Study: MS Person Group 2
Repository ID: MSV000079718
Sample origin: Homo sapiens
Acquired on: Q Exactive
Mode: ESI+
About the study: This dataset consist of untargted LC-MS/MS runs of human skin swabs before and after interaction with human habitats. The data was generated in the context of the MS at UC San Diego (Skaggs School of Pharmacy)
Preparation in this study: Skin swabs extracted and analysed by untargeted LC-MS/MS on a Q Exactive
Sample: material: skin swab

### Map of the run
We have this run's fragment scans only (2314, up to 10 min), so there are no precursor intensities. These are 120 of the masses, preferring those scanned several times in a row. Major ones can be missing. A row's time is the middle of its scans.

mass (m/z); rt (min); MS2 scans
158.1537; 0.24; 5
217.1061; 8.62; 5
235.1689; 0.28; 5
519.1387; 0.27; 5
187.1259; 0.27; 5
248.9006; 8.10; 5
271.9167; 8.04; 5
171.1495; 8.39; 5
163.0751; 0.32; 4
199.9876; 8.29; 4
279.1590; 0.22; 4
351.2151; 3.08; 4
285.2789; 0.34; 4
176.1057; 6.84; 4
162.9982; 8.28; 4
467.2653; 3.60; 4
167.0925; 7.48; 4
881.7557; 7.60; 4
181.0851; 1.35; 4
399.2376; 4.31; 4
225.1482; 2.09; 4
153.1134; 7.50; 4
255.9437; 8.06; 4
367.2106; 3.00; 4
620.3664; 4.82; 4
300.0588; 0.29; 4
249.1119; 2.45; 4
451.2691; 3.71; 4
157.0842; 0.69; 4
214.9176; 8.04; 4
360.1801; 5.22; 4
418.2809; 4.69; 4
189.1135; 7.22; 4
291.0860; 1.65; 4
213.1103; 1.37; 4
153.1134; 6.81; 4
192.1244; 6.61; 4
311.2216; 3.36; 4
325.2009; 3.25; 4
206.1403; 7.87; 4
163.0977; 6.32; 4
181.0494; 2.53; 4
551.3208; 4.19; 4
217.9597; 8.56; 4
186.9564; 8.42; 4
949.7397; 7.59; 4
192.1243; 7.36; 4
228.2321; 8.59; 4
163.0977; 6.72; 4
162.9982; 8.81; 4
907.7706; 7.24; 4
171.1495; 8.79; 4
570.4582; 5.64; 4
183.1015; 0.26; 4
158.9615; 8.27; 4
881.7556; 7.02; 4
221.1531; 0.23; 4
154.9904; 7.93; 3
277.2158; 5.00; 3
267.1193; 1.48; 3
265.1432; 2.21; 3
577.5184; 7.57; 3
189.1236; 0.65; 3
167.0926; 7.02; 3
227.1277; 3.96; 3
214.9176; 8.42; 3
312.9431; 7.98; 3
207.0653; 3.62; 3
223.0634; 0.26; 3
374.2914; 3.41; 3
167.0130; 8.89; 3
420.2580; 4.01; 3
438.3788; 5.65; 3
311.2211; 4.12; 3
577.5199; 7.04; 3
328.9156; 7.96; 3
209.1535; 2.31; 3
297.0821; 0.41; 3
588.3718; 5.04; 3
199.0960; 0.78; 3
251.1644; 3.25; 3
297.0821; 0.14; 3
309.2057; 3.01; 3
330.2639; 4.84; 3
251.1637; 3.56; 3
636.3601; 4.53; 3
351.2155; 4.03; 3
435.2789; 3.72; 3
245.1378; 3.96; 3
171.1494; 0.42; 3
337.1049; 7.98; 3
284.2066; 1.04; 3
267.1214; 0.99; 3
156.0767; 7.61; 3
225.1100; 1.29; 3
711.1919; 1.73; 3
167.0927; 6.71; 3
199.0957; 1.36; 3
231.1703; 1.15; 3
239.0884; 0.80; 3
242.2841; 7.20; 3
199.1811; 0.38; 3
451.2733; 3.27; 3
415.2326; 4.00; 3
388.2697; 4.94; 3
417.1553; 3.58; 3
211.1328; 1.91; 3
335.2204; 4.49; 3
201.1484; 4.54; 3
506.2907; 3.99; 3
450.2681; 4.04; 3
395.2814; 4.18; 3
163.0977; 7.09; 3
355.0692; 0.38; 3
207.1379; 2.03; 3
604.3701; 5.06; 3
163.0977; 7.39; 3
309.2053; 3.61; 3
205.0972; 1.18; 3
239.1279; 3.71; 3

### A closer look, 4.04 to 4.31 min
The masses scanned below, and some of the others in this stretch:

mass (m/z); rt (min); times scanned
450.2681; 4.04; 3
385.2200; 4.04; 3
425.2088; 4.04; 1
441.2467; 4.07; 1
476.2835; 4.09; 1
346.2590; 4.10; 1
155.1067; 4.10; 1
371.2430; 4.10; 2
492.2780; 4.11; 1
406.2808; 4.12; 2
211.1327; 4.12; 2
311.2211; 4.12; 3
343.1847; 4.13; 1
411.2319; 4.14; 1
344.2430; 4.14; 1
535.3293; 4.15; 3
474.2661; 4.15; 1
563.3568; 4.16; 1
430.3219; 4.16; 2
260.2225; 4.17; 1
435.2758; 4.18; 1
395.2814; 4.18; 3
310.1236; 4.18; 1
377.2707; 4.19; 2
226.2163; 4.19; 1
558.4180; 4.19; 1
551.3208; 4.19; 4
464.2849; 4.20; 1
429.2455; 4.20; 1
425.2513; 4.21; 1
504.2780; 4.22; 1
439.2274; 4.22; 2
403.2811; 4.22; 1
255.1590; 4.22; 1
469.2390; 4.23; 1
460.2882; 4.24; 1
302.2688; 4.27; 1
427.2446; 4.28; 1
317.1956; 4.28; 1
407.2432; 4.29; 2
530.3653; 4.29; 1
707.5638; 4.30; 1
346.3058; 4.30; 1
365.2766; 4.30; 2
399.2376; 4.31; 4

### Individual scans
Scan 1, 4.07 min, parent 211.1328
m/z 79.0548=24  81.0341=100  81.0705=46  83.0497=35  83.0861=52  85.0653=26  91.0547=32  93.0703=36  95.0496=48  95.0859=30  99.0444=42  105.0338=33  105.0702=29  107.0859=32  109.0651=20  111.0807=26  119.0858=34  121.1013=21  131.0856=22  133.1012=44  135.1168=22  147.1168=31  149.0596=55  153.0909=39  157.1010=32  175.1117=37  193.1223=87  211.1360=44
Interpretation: Composition C12H19O3+; not identified further. (p = 1.00).
Peaks:
79.0548 = C6H7+
81.0341 = C5H5O+
81.0705 = C6H9+
83.0497 = C5H7O+
83.0861 = C6H11+
85.0653 = C5H9O+
91.0547 = C7H7+
93.0703 = C7H9+
95.0496 = C6H7O+
95.0859 = C7H11+
99.0444 = C5H7O2+
105.0338 = C7H5O+
105.0702 = C8H9+
107.0859 = C8H11+
109.0651 = C7H9O+
111.0807 = C7H11O+
119.0858 = C9H11+
121.1013 = C9H13+
131.0856 = C10H11+
133.1012 = C10H13+
135.1168 = C10H15+
147.1168 = C11H15+
149.0596 = C9H9O2+
153.0909 = C9H13O2+
157.1010 = C12H13+
175.1117 = C12H15O+
193.1223 = C12H17O2+

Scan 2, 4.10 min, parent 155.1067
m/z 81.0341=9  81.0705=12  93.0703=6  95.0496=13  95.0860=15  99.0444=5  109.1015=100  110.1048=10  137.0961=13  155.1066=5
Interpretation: Composition C9H15O2+; not identified further. (p = 1.00).
Peaks:
81.0341 = C5H5O+
81.0705 = C6H9+
93.0703 = C7H9+
95.0496 = C6H7O+
95.0860 = C7H11+
99.0444 = C5H7O2+
109.1015 = C8H13+
137.0961 = C9H13O+
155.1066 = precursor

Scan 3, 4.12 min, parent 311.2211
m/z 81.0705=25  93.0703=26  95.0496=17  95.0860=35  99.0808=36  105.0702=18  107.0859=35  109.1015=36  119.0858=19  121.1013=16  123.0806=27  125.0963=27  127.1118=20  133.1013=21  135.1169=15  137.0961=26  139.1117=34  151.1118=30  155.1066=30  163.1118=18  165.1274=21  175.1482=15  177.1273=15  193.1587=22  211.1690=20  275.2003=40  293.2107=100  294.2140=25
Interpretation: Composition C18H31O4+; not identified further. (p = 1.00).
Peaks:
81.0705 = C6H9+
93.0703 = C7H9+
95.0496 = C6H7O+
95.0860 = C7H11+
99.0808 = C6H11O+
105.0702 = C8H9+
107.0859 = C8H11+
109.1015 = C8H13+
119.0858 = C9H11+
121.1013 = C9H13+
125.0963 = C8H13O+
127.1118 = C8H15O+
133.1013 = C10H13+
135.1169 = C10H15+
137.0961 = C9H13O+
139.1117 = C9H15O+
151.1118 = C10H15O+
155.1066 = C9H15O2+
163.1118 = C11H15O+
165.1274 = C11H17O+
175.1482 = C13H19+
177.1273 = C12H17O+
193.1587 = C13H21O+
211.1690 = C13H23O2+
275.2003 = C18H27O2+
293.2107 = C18H29O3+

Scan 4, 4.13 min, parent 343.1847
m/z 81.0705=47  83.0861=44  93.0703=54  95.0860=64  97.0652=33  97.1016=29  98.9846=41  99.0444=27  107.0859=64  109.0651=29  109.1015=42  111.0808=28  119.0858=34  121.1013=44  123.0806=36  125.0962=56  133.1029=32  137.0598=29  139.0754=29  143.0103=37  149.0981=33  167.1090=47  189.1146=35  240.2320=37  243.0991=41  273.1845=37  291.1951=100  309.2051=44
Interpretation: By mass alone: 125.0962 C8H13O+, 121.1013 C9H13+, 119.0858 C9H11+, 111.0808 C7H11O+, 109.1015 C8H13+, 109.0651 C7H9O+, 107.0859 C8H11+, 99.0444 C5H7O2+, 97.1016 C7H13+, 97.0652 C6H9O+, 95.0860 C7H11+, 93.0703 C7H9+, 83.0861 C6H11+, 81.0705 C6H9+.

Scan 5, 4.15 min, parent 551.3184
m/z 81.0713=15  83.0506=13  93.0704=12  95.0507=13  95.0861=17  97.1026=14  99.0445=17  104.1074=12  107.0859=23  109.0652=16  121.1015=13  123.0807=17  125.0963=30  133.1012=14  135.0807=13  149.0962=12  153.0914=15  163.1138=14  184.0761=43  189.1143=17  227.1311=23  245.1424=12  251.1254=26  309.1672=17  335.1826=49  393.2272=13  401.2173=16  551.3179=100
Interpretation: By mass alone: 153.0914 C9H13O2+, 149.0962 C10H13O+, 135.0807 C9H11O+, 133.1012 C10H13+, 125.0963 C8H13O+, 121.1015 C9H13+, 109.0652 C7H9O+, 107.0859 C8H11+, 104.1074 C5H14NO+, 99.0445 C5H7O2+, 95.0861 C7H11+, 93.0704 C7H9+.

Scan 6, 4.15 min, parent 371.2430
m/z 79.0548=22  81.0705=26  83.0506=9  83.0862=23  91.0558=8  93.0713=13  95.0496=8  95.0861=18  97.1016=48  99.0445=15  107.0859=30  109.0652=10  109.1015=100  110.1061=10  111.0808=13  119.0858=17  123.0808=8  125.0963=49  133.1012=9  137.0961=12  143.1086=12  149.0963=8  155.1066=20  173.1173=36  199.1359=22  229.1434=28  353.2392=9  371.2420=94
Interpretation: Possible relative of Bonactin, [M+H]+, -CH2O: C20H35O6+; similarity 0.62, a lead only. Candidate ion formulas, none certain: C20H35O6+, score 0.79. The first would be C20H34O6 as [M+H]+. If C20H35O6+: fragments: 229.1434 C12H21O4+, 173.1173 C9H17O3+, 155.1066 C9H15O2+, 149.0963 C10H13O+, 137.0961 C9H13O+, 133.1012 C10H13+, 125.0963 C8H13O+, 119.0858 C9H11+, 111.0808 C7H11O+, 109.1015 C8H13+, 109.0652 C7H9O+, 107.0859 C8H11+, 99.0445 C5H7O2+, 97.1016 C7H13+, 95.0861 C7H11+, 95.0496 C6H7O+, 83.0862 C6H11+, 81.0705 C6H9+, 79.0548 C6H7+.

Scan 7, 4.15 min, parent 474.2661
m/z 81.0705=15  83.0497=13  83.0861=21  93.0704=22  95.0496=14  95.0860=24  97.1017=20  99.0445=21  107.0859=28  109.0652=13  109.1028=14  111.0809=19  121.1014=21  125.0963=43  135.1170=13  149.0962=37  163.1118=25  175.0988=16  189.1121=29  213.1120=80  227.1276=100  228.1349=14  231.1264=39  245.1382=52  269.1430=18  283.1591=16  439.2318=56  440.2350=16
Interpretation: By mass alone: 163.1118 C11H15O+, 149.0962 C10H13O+, 135.1170 C10H15+, 125.0963 C8H13O+, 121.1014 C9H13+, 111.0809 C7H11O+, 109.0652 C7H9O+, 107.0859 C8H11+, 99.0445 C5H7O2+, 97.1017 C7H13+, 95.0860 C7H11+, 95.0496 C6H7O+, 93.0704 C7H9+, 83.0861 C6H11+, 83.0497 C5H7O+, 81.0705 C6H9+.

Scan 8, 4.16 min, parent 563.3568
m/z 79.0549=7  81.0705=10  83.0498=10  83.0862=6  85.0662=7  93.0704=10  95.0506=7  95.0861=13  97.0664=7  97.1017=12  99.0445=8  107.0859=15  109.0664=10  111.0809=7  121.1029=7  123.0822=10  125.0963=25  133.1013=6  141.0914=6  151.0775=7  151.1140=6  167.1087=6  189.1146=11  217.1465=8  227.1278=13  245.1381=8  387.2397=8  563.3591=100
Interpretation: By mass alone: 141.0914 C8H13O2+, 133.1013 C10H13+, 125.0963 C8H13O+, 111.0809 C7H11O+, 107.0859 C8H11+, 99.0445 C5H7O2+, 97.1017 C7H13+, 95.0861 C7H11+, 93.0704 C7H9+, 83.0862 C6H11+, 83.0498 C5H7O+, 81.0705 C6H9+, 79.0549 C6H7+.

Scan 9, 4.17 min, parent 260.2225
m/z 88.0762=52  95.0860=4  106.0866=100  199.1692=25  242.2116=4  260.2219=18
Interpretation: Likely N,N-bis(2-hydroxyethyl)decanamide, CCCCCCCCCC(=O)N(CCO)CCO (C14H29NO3, [M+H]+). (p = 0.77). Class: Fatty Acyls.
Structure candidates for C14H29NO3 [M+H]+, most likely first:
0.77 N,N-bis(2-hydroxyethyl)decanamide, CCCCCCCCCC(=O)N(CCO)CCO
0.23 none of these
Peaks:
88.0762 = C4H10NO+
95.0860 = C7H11+
106.0866 = C4H12NO2+
199.1692 = C12H23O2+
242.2116 = C14H28NO2+
260.2219 = precursor

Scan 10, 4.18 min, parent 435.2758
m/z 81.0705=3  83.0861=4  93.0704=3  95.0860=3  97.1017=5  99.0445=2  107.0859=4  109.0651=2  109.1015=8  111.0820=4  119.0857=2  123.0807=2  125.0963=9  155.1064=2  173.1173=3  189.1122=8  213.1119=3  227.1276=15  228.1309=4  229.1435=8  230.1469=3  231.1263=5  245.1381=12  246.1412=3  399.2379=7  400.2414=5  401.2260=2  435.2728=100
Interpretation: Candidate ion formulas, none certain: C25H39O6+, score 0.46. By mass alone: 173.1173 C9H17O3+, 125.0963 C8H13O+, 119.0857 C9H11+, 109.1015 C8H13+, 109.0651 C7H9O+, 107.0859 C8H11+, 99.0445 C5H7O2+, 97.1017 C7H13+, 95.0860 C7H11+, 93.0704 C7H9+, 83.0861 C6H11+, 81.0705 C6H9+.

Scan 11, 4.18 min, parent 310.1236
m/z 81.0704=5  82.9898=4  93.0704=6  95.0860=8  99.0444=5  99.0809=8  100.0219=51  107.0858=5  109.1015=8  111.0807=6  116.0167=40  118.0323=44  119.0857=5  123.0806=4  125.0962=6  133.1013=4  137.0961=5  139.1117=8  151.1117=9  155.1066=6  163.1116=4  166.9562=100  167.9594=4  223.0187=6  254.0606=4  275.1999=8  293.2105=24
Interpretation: By mass alone: 155.1066 C9H15O2+, 151.1117 C10H15O+, 139.1117 C9H15O+, 125.0962 C8H13O+, 111.0807 C7H11O+, 109.1015 C8H13+, 107.0858 C8H11+, 99.0809 C6H11O+, 99.0444 C5H7O2+, 95.0860 C7H11+, 93.0704 C7H9+.

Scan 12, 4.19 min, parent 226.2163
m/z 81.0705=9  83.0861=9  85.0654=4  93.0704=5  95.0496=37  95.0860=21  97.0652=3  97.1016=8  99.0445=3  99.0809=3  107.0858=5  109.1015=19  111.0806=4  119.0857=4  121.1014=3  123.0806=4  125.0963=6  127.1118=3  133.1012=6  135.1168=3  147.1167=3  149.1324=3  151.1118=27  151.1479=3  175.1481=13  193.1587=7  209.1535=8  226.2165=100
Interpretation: Best ion formula, uncertain: C14H28NO+. This spectrum alone may not be enough to confirm it. (p = 0.78).
Peaks:
81.0705 = C6H9+
83.0861 = C6H11+
85.0654 = C5H9O+
93.0704 = C7H9+
95.0496 = C6H7O+
95.0860 = C7H11+
97.0652 = C6H9O+
97.1016 = C7H13+
99.0809 = C6H11O+
107.0858 = C8H11+
109.1015 = C8H13+
111.0806 = C7H11O+
119.0857 = C9H11+
121.1014 = C9H13+
125.0963 = C8H13O+
127.1118 = C8H15O+
149.1324 = C11H17+
151.1479 = C11H19+
226.2165 = precursor

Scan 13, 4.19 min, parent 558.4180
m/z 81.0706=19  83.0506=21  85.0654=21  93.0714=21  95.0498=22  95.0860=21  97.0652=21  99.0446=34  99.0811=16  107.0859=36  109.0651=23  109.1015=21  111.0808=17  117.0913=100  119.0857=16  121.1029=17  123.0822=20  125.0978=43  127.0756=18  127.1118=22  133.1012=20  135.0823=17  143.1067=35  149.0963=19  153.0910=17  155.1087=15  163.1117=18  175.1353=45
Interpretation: Best ion formula, uncertain: C27H60NO10+. A better scan would help confirm this. (p = 0.54).
Peaks:
81.0706 = C6H9+
85.0654 = C5H9O+
95.0498 = C6H7O+
95.0860 = C7H11+
97.0652 = C6H9O+
99.0446 = C5H7O2+
99.0811 = C6H11O+
107.0859 = C8H11+
109.0651 = C7H9O+
109.1015 = C8H13+
111.0808 = C7H11O+
117.0913 = C6H13O2+
119.0857 = C9H11+
127.0756 = C7H11O2+
127.1118 = C8H15O+
133.1012 = C10H13+
143.1067 = C8H15O2+
149.0963 = C10H13O+
153.0910 = C9H13O2+
163.1117 = C11H15O+
175.1353 = C12H17N+•

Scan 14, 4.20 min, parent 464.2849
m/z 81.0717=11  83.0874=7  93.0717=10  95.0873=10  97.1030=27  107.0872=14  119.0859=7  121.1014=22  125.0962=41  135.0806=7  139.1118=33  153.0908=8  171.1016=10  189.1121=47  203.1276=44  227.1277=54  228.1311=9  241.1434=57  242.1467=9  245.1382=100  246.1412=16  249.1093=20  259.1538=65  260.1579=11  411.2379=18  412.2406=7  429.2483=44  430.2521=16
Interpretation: Best ion formula, uncertain: C22H42NO9+.
Peaks:
119.0859 = C9H11+
121.1014 = C9H13+
125.0962 = C8H13O+
135.0806 = C9H11O+
139.1118 = C9H15O+
153.0908 = C9H13O2+
171.1016 = C9H15O3+
189.1121 = C9H17O4+
203.1276 = C10H19O4+
227.1277 = C12H19O4+
241.1434 = C13H21O4+
245.1382 = C12H21O5+
259.1538 = C13H23O5+
411.2379 = C22H35O7+
429.2483 = C22H37O8+

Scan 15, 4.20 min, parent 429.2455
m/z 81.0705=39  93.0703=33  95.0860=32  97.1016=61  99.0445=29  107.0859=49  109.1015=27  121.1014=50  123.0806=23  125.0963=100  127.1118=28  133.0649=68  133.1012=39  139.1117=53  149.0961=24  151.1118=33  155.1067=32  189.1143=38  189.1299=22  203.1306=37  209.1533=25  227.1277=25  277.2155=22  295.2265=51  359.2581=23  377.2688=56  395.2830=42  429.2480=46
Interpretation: Composition C22H37O8+; not identified further. A better scan would help confirm this. (p = 0.95).
Peaks:
81.0705 = C6H9+
93.0703 = C7H9+
95.0860 = C7H11+
97.1016 = C7H13+
99.0445 = C5H7O2+
107.0859 = C8H11+
109.1015 = C8H13+
121.1014 = C9H13+
125.0963 = C8H13O+
127.1118 = C8H15O+
133.0649 = C9H9O+
133.1012 = C10H13+
139.1117 = C9H15O+
149.0961 = C10H13O+
151.1118 = C10H15O+
155.1067 = C9H15O2+
209.1533 = C13H21O2+
227.1277 = C12H19O4+
277.2155 = C18H29O2+
295.2265 = C18H31O3+
429.2480 = precursor

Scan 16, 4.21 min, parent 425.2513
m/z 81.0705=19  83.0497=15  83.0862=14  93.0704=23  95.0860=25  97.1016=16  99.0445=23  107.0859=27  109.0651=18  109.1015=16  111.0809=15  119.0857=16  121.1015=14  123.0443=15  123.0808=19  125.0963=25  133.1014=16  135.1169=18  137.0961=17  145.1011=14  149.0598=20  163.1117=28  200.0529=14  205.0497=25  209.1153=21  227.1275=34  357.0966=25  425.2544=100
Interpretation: Best ion formula, uncertain: C23H37O7+. This ion alone may not settle the call. (p = 0.64).
Peaks:
81.0705 = C6H9+
83.0497 = C5H7O+
83.0862 = C6H11+
93.0704 = C7H9+
95.0860 = C7H11+
97.1016 = C7H13+
99.0445 = C5H7O2+
107.0859 = C8H11+
109.0651 = C7H9O+
109.1015 = C8H13+
111.0809 = C7H11O+
119.0857 = C9H11+
121.1015 = C9H13+
123.0443 = C7H7O2+
125.0963 = C8H13O+
133.1014 = C10H13+
135.1169 = C10H15+
137.0961 = C9H13O+
145.1011 = C11H13+
149.0598 = C9H9O2+
163.1117 = C11H15O+
205.0497 = C11H9O4+
227.1275 = C12H19O4+
425.2544 = precursor

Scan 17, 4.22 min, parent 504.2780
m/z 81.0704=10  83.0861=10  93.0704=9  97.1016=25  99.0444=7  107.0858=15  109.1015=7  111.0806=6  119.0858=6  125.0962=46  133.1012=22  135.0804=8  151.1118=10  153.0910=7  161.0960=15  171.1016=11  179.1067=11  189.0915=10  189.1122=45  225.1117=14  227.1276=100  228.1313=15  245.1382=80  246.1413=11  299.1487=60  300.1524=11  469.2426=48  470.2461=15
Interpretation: Candidate ion formulas, none certain: C24H42NO10+, score 0.14. Losses from the precursor: H2O + NH3 to 469.2426. By mass alone: 171.1016 C9H15O3+, 151.1118 C10H15O+, 135.0804 C9H11O+, 133.1012 C10H13+, 125.0962 C8H13O+, 119.0858 C9H11+, 111.0806 C7H11O+, 109.1015 C8H13+, 107.0858 C8H11+, 99.0444 C5H7O2+, 97.1016 C7H13+, 93.0704 C7H9+, 83.0861 C6H11+, 81.0704 C6H9+.

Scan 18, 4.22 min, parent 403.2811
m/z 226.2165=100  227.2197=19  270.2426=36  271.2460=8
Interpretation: Best ion formula, uncertain: C20H39N2O6+. (p = 0.67).
Structure candidates for C20H38N2O6 [M+H]+, most likely first:
0.28 CCCCCCCCCCCC(=O)N(CCO)CCN(CC(=O)O)CC(=O)O
0.10 CCCCCCCCCCCC(=O)NCCN(CCOCC(=O)O)CC(=O)O
0.62 none of these
Peaks:
226.2165 = C14H28NO+
270.2426 = C16H32NO2+

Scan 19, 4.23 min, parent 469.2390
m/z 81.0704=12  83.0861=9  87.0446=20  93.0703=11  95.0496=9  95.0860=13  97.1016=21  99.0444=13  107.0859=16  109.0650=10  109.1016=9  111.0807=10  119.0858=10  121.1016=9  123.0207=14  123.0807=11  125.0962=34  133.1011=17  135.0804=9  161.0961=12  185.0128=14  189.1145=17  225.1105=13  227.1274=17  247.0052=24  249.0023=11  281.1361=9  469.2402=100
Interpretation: Best ion formula, uncertain: C22H38NaO9+.
Peaks:
81.0704 = C6H9+
83.0861 = C6H11+
87.0446 = C4H7O2+
93.0703 = C7H9+
95.0496 = C6H7O+
95.0860 = C7H11+
97.1016 = C7H13+
99.0444 = C5H7O2+
107.0859 = C8H11+
109.0650 = C7H9O+
109.1016 = C8H13+
111.0807 = C7H11O+
119.0858 = C9H11+
121.1016 = C9H13+
125.0962 = C8H13O+
133.1011 = C10H13+
135.0804 = C9H11O+
161.0961 = C11H13O+
225.1105 = C10H18NaO4+
227.1274 = C12H19O4+
247.0052 = C6H8NaO9+
281.1361 = C13H22NaO5+
469.2402 = precursor

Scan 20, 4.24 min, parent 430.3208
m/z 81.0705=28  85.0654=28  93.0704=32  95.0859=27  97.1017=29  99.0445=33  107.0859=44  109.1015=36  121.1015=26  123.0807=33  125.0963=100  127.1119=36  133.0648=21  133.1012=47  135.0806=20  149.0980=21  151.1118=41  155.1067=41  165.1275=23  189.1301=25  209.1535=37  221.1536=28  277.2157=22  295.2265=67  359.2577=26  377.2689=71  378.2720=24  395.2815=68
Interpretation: By mass alone: 165.1275 C11H17O+, 155.1067 C9H15O2+, 151.1118 C10H15O+, 135.0806 C9H11O+, 133.1012 C10H13+, 127.1119 C8H15O+, 125.0963 C8H13O+, 121.1015 C9H13+, 109.1015 C8H13+, 107.0859 C8H11+, 99.0445 C5H7O2+, 97.1017 C7H13+, 95.0859 C7H11+, 93.0704 C7H9+, 85.0654 C5H9O+, 81.0705 C6H9+.

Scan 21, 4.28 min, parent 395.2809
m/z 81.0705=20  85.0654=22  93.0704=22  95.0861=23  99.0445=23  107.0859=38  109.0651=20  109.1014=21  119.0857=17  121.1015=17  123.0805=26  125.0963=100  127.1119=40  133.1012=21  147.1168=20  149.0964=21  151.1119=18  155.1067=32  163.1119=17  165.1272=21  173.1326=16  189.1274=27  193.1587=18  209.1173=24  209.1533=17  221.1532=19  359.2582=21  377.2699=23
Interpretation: Best ion formula, uncertain: C23H39O5+. A better scan would help confirm this. (p = 0.86).
Peaks:
81.0705 = C6H9+
85.0654 = C5H9O+
93.0704 = C7H9+
95.0861 = C7H11+
99.0445 = C5H7O2+
107.0859 = C8H11+
109.0651 = C7H9O+
109.1014 = C8H13+
119.0857 = C9H11+
121.1015 = C9H13+
125.0963 = C8H13O+
127.1119 = C8H15O+
133.1012 = C10H13+
147.1168 = C11H15+
149.0964 = C10H13O+
151.1119 = C10H15O+
155.1067 = C9H15O2+
163.1119 = C11H15O+
165.1272 = C11H17O+
173.1326 = C13H17+
189.1274 = C13H17O+
193.1587 = C13H21O+
209.1173 = C12H17O3+
209.1533 = C13H21O2+
221.1532 = C14H21O2+
359.2582 = C23H35O3+
377.2699 = C23H37O4+

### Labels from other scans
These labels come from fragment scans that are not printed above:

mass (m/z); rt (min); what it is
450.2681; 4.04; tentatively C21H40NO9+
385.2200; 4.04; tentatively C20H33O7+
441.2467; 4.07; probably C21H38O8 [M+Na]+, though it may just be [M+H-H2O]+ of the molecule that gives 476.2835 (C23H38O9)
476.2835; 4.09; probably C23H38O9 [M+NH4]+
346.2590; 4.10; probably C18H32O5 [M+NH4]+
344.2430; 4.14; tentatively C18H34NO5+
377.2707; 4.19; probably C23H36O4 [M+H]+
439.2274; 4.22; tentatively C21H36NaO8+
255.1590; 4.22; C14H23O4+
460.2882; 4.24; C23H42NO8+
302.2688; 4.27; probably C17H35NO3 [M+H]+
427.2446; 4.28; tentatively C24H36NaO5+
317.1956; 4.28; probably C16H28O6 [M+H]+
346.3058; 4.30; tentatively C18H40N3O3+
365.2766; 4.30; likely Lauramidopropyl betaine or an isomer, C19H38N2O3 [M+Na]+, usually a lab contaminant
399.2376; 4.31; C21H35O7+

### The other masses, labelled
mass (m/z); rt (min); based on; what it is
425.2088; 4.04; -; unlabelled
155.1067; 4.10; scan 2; C9H15O2+
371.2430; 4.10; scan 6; unlabelled
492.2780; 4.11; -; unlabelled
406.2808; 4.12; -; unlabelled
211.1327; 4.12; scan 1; C12H19O3+
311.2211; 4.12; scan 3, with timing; probably [M+H-H2O]+ of the molecule that gives 346.2590 (C18H32O5)
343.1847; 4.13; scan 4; unlabelled
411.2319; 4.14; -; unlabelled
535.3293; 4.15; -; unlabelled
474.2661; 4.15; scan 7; unlabelled
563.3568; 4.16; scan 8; unlabelled
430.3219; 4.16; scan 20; unlabelled
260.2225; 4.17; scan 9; likely N,N-bis(2-hydroxyethyl)decanamide, C14H29NO3 [M+H]+, usually a lab contaminant
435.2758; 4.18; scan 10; unlabelled
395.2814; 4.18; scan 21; tentatively C23H39O5+
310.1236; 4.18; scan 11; unlabelled
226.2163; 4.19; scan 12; tentatively C14H28NO+
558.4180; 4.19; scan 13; tentatively C27H60NO10+
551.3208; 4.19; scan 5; unlabelled
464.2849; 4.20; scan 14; tentatively C22H42NO9+
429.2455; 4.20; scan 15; probably C22H37O8+
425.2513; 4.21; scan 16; tentatively C23H37O7+
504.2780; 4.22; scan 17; unlabelled
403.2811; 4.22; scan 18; tentatively C20H39N2O6+
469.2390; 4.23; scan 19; tentatively C22H38NaO9+
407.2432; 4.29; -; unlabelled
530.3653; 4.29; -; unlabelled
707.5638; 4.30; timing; probably [2M+Na]+ of the molecule that gives 365.2766 (likely Lauramidopropyl betaine or an isomer), usually a lab contaminant

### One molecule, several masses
- At 4.10 min, 2 masses probably come from one molecule, C18H32O5: 346.2590 [M+NH4]+ and 311.2211 [M+H-H2O]+.
- At 4.30 min, 2 masses probably come from one molecule, likely Lauramidopropyl betaine or an isomer (C19H38N2O3), usually a lab contaminant: 365.2766 [M+Na]+ and 707.5638 [2M+Na]+.